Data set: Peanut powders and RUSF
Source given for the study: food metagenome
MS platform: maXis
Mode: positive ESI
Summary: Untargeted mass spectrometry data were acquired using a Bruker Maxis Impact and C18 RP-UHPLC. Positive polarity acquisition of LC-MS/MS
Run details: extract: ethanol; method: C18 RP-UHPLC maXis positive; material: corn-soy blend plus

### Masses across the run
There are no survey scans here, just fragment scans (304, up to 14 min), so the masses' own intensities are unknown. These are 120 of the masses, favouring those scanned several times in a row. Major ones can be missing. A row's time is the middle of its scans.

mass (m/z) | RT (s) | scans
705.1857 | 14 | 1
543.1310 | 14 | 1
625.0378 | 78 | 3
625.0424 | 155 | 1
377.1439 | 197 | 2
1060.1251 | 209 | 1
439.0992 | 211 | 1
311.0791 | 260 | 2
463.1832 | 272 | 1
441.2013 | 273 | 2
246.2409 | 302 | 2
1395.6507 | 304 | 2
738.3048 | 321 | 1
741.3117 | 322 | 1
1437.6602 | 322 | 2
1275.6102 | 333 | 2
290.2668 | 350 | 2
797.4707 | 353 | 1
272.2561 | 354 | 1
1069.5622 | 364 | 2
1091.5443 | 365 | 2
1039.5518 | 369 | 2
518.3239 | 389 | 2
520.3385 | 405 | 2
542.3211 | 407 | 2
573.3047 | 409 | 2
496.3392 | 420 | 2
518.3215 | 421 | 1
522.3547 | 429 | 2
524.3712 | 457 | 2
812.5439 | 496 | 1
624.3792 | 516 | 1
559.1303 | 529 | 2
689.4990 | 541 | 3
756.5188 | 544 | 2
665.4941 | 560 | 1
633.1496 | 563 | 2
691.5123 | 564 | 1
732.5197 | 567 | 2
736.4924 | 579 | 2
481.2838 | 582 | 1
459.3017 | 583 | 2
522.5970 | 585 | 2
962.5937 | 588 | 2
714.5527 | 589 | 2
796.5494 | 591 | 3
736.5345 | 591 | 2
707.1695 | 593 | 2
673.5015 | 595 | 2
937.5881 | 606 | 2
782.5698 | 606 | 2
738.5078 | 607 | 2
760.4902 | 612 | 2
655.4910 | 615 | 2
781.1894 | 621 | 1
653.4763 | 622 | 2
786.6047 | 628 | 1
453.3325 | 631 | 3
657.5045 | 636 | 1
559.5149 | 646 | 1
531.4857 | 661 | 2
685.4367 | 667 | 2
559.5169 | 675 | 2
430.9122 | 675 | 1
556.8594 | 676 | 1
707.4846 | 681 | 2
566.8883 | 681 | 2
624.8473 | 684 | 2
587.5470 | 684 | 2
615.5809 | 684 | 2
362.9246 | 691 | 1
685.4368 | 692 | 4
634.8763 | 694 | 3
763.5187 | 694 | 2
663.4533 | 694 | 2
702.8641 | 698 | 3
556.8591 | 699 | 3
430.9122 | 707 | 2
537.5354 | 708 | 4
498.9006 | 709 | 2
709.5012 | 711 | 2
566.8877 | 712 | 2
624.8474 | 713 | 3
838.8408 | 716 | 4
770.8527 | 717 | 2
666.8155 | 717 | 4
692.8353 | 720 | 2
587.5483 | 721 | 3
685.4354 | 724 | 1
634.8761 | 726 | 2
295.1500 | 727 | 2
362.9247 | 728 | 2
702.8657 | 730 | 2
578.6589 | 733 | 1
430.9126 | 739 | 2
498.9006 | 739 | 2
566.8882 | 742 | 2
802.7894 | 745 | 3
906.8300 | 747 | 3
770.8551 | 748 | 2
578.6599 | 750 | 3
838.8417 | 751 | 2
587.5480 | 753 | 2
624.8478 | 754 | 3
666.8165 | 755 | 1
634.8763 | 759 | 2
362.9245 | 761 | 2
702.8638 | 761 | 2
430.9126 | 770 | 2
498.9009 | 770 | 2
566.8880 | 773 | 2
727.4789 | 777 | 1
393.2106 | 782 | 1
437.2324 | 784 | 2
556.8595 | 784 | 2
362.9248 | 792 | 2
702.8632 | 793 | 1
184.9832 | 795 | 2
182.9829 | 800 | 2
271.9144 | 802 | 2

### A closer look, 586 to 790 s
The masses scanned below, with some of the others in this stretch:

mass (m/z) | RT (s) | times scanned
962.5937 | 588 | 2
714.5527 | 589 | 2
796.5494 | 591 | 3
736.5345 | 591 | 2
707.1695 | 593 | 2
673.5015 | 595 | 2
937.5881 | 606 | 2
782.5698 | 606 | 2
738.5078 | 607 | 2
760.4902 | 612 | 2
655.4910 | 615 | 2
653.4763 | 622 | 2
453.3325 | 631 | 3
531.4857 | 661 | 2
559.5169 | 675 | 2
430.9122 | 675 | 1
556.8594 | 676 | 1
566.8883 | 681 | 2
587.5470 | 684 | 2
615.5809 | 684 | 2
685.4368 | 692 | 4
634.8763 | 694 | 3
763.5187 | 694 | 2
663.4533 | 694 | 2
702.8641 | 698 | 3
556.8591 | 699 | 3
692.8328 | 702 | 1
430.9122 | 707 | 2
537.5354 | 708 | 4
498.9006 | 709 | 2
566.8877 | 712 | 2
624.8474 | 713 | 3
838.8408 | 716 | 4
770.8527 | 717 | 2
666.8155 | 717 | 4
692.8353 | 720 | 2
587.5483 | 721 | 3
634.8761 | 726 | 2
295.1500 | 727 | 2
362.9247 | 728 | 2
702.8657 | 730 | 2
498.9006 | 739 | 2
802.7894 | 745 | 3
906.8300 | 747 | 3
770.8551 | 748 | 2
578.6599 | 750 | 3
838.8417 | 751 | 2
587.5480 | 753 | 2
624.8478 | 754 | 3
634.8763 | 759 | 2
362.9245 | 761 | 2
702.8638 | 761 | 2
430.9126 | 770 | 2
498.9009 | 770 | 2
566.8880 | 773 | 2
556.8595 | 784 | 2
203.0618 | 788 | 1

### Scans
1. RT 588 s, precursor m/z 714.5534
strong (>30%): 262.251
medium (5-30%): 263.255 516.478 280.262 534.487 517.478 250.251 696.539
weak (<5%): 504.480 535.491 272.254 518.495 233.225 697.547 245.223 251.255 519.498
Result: A weak lead: HexCer 34:2;O3, C40H75NO9, [M+H]+.
Peak formulas, by exact mass:
  250.251 C17H32N+
  262.251 C18H32N+
  280.262 C18H34NO+
  504.480 C33H62NO2+
  516.478 C34H62NO2+
  518.495 C34H64NO2+
  534.487 C34H64NO3+
  696.539 C40H74NO8+

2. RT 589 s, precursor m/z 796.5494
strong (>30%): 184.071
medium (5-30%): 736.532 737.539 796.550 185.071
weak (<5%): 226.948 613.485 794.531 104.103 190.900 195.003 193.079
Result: Ion formula probably C44H79NO9P+.
Peak formulas, by exact mass:
  184.071 C5H15NO4P+
  737.539 C43H78O7P+
  796.550 C44H79NO9P+ (precursor)

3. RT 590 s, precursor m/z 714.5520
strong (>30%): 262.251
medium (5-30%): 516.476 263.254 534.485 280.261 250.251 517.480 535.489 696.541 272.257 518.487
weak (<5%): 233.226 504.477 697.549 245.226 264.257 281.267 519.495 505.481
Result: A weak lead: HexCer 34:2;O3, C40H75NO9, [M+H]+.
Peak formulas, by exact mass:
  233.226 C17H29+
  250.251 C17H32N+
  262.251 C18H32N+
  272.257 C16H34NO2+
  280.261 C18H34NO+
  504.477 C33H62NO2+
  516.476 C34H62NO2+
  518.487 C34H64NO2+
  534.485 C34H64NO3+
  696.541 C40H74NO8+

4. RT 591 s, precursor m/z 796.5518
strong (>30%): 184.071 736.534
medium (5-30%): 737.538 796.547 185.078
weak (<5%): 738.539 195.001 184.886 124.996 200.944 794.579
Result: Ion C44H79NO9P+, likely [M+H]+ of C44H78NO9P; structure open. This scan alone may not settle the call.
Peak formulas, by exact mass:
  184.071 C5H15NO4P+
  185.078 C9H13O4+
  796.547 C44H79NO9P+ (precursor)

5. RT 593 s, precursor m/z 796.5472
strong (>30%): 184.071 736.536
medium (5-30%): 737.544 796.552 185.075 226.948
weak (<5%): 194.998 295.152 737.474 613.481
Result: Ion C44H79NO9P+, likely [M+H]+ of C44H78NO9P; structure open.
Peak formulas, by exact mass:
  184.071 C5H15NO4P+
  295.152 C16H23O5+
  737.474 C41H70O9P+
  737.544 C43H78O7P+
  796.552 C44H79NO9P+ (precursor)

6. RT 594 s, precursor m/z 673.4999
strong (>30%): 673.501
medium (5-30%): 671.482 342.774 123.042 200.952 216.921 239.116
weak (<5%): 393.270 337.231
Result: Ion formula probably C41H69O7+. This scan alone may not settle the call.

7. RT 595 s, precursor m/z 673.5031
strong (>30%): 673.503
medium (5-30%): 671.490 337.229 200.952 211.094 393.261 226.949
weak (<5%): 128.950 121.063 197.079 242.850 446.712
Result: Ion formula probably C41H69O7+.

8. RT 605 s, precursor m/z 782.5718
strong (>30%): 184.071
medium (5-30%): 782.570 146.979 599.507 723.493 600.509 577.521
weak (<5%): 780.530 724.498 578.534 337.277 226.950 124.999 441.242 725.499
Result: Ion formula probably C42H82NNaO8P+. Class: Glycerophospholipids. This scan alone may not settle the call.
Peak formulas, by exact mass:
  723.493 C39H73NaO8P+
  782.570 C42H82NNaO8P+ (precursor)

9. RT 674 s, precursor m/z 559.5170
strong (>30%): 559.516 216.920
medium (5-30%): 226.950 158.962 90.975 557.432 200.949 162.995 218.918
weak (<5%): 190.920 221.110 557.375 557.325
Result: Likely inorganic or metal-containing ion.

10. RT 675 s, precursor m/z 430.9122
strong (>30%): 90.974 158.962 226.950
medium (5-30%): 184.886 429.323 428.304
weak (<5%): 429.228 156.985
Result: Likely salt cluster ion.

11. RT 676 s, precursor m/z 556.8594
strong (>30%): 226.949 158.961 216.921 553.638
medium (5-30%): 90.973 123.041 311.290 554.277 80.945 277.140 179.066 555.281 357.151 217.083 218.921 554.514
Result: Likely inorganic or metal-containing ion.

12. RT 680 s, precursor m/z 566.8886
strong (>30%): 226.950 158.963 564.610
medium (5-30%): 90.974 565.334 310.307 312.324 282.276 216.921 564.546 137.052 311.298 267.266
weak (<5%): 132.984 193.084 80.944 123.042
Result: Likely salt cluster ion.

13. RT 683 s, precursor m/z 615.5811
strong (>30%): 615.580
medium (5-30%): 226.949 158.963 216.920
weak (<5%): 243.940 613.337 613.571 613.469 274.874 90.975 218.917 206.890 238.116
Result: Likely inorganic or metal-containing ion.

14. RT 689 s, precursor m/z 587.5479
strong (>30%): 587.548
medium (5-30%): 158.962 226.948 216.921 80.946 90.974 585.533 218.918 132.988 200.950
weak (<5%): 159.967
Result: Likely inorganic or metal-containing ion.

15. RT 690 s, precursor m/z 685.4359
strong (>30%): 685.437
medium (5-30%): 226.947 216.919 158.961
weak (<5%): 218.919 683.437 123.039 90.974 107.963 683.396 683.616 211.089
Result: The ion is C42H63NaO4P+. Another ion of the same compound would help confirm this.

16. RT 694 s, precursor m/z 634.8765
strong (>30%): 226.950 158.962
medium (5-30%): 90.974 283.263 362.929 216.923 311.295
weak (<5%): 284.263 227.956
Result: Likely salt cluster ion.

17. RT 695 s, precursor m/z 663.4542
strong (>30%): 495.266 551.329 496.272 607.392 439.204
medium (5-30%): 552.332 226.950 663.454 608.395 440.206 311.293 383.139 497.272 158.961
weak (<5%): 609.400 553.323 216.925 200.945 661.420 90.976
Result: Level 2: Tris(2,4-di-tert-butylphenyl)phosphate | C42H63O4P | [M+H]+ | CC(C)(C)c1ccc(OP(=O)(Oc2ccc(C(C)(C)C)cc2C(C)(C)C)Oc2ccc(C(C)(C)C)cc2C(C)(C)C)c(C(C)(C)C)c1.
Peak formulas, by exact mass:
  383.139 C22H24O4P+
  439.204 C26H32O4P+
  495.266 C30H40O4P+
  551.329 C34H48O4P+
  607.392 C38H56O4P+
  663.454 C42H64O4P+ (precursor)

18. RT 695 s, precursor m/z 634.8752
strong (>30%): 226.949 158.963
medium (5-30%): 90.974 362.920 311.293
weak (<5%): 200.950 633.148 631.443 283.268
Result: Likely salt cluster ion.

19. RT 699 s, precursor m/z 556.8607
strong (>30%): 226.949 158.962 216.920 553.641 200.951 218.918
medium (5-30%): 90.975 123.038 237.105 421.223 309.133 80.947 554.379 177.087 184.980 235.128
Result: Likely inorganic or metal-containing ion.

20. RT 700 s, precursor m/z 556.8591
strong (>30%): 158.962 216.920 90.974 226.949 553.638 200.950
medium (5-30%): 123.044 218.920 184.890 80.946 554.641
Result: Likely inorganic or metal-containing ion.

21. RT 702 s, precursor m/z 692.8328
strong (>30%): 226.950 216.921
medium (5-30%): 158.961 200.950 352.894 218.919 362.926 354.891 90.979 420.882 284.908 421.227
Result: Likely inorganic or metal-containing ion.

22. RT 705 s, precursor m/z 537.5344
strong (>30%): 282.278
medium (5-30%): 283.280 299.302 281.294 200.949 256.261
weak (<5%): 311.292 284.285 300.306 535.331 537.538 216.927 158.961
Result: Tentatively N-[2-(hexadecanoylamino)ethyl]hexadecanamide, CCCCCCCCCCCCCCCC(=O)NCCNC(=O)CCCCCCCCCCCCCCC or a related isomer (C34H68N2O2, [M+H]+).
Peak formulas, by exact mass:
  256.261 C16H34NO+
  281.294 C18H37N2+
  282.278 C18H36NO+
  299.302 C18H39N2O+
  311.292 C20H39O2+
  537.538 C34H69N2O2+ (precursor)

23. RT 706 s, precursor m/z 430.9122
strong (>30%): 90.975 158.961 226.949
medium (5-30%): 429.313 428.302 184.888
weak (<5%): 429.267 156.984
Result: Likely salt cluster ion.

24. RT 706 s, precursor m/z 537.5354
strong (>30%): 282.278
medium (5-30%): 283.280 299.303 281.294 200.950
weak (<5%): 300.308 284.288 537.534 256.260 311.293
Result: Tentatively N-[2-(hexadecanoylamino)ethyl]hexadecanamide, CCCCCCCCCCCCCCCC(=O)NCCNC(=O)CCCCCCCCCCCCCCC or a related isomer (C34H68N2O2, [M+H]+). Class: Fatty Acyls.
Peak formulas, by exact mass:
  281.294 C18H37N2+
  282.278 C18H36NO+
  299.303 C18H39N2O+
  537.534 C34H69N2O2+ (precursor)

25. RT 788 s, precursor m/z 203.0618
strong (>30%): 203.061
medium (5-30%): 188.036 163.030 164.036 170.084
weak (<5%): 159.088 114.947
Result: The ion is C11H11N2S+. This scan alone may not settle the call.

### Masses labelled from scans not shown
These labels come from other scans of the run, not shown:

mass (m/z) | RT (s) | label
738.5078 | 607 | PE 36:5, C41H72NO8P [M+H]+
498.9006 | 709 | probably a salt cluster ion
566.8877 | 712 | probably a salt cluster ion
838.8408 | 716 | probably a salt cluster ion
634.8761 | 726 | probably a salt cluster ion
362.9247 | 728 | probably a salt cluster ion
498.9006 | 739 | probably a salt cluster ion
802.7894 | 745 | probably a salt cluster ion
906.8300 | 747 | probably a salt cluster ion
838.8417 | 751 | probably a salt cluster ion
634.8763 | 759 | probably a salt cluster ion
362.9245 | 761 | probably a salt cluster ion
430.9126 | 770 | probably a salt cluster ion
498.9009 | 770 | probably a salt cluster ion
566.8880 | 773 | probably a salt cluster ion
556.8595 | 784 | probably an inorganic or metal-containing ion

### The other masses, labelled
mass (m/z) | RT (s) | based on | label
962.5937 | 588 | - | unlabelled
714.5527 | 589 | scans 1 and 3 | tentatively HexCer 34:2;O3, C40H75NO9 [M+H]+
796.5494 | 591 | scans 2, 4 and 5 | probably C44H78NO9P [M+H]+
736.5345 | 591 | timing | probably [M+Na]+ of the molecule that gives 714.5527 (tentatively HexCer 34:2;O3)
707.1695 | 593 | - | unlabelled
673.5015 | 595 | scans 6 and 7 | tentatively C41H69O7+
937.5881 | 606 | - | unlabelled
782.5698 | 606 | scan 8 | tentatively C42H82NNaO8P+
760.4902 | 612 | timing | probably [M+Na]+ of the molecule that gives 738.5078 (PE 36:5)
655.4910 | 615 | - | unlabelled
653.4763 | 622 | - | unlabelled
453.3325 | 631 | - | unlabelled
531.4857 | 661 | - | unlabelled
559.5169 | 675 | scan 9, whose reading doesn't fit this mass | unlabelled
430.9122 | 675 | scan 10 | probably a salt cluster ion
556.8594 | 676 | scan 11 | probably an inorganic or metal-containing ion
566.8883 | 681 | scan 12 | probably a salt cluster ion
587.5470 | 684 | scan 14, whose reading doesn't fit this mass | unlabelled
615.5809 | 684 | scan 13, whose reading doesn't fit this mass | unlabelled
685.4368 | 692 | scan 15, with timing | probably [M+Na]+ of the molecule that gives 663.4533 (putatively Tris(2,4-di-tert-butylphenyl)phosphate), usually a lab contaminant
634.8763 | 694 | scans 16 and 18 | probably a salt cluster ion
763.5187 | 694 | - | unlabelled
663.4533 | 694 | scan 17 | putatively Tris(2,4-di-tert-butylphenyl)phosphate, C42H63O4P [M+H]+, usually a lab contaminant
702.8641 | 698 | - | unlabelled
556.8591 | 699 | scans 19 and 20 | probably an inorganic or metal-containing ion
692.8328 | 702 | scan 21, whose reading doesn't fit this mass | unlabelled
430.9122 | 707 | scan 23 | probably a salt cluster ion
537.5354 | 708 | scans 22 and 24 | tentatively N-[2-(hexadecanoylamino)ethyl]hexadecanamide or an isomer, C34H68N2O2 [M+H]+, usually a lab contaminant
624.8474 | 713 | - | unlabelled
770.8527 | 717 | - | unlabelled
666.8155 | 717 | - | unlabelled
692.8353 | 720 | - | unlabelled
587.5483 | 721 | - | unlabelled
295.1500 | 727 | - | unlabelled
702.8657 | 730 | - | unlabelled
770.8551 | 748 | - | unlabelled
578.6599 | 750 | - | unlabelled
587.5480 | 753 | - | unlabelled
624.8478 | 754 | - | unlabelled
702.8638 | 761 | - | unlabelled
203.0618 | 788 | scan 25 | probably C11H11N2S+

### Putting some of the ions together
- At 589 s, 2 masses probably come from one molecule, tentatively HexCer 34:2;O3 (C40H75NO9): 714.5527 [M+H]+ and 736.5345 [M+Na]+.
- At 607 s, 2 masses probably come from one molecule, PE 36:5 (C41H72NO8P): 738.5078 [M+H]+ and 760.4902 [M+Na]+.
- At 694 s, 2 masses probably come from one molecule, putatively Tris(2,4-di-tert-butylphenyl)phosphate (C42H63O4P), usually a lab contaminant: 663.4533 [M+H]+ and 685.4368 [M+Na]+.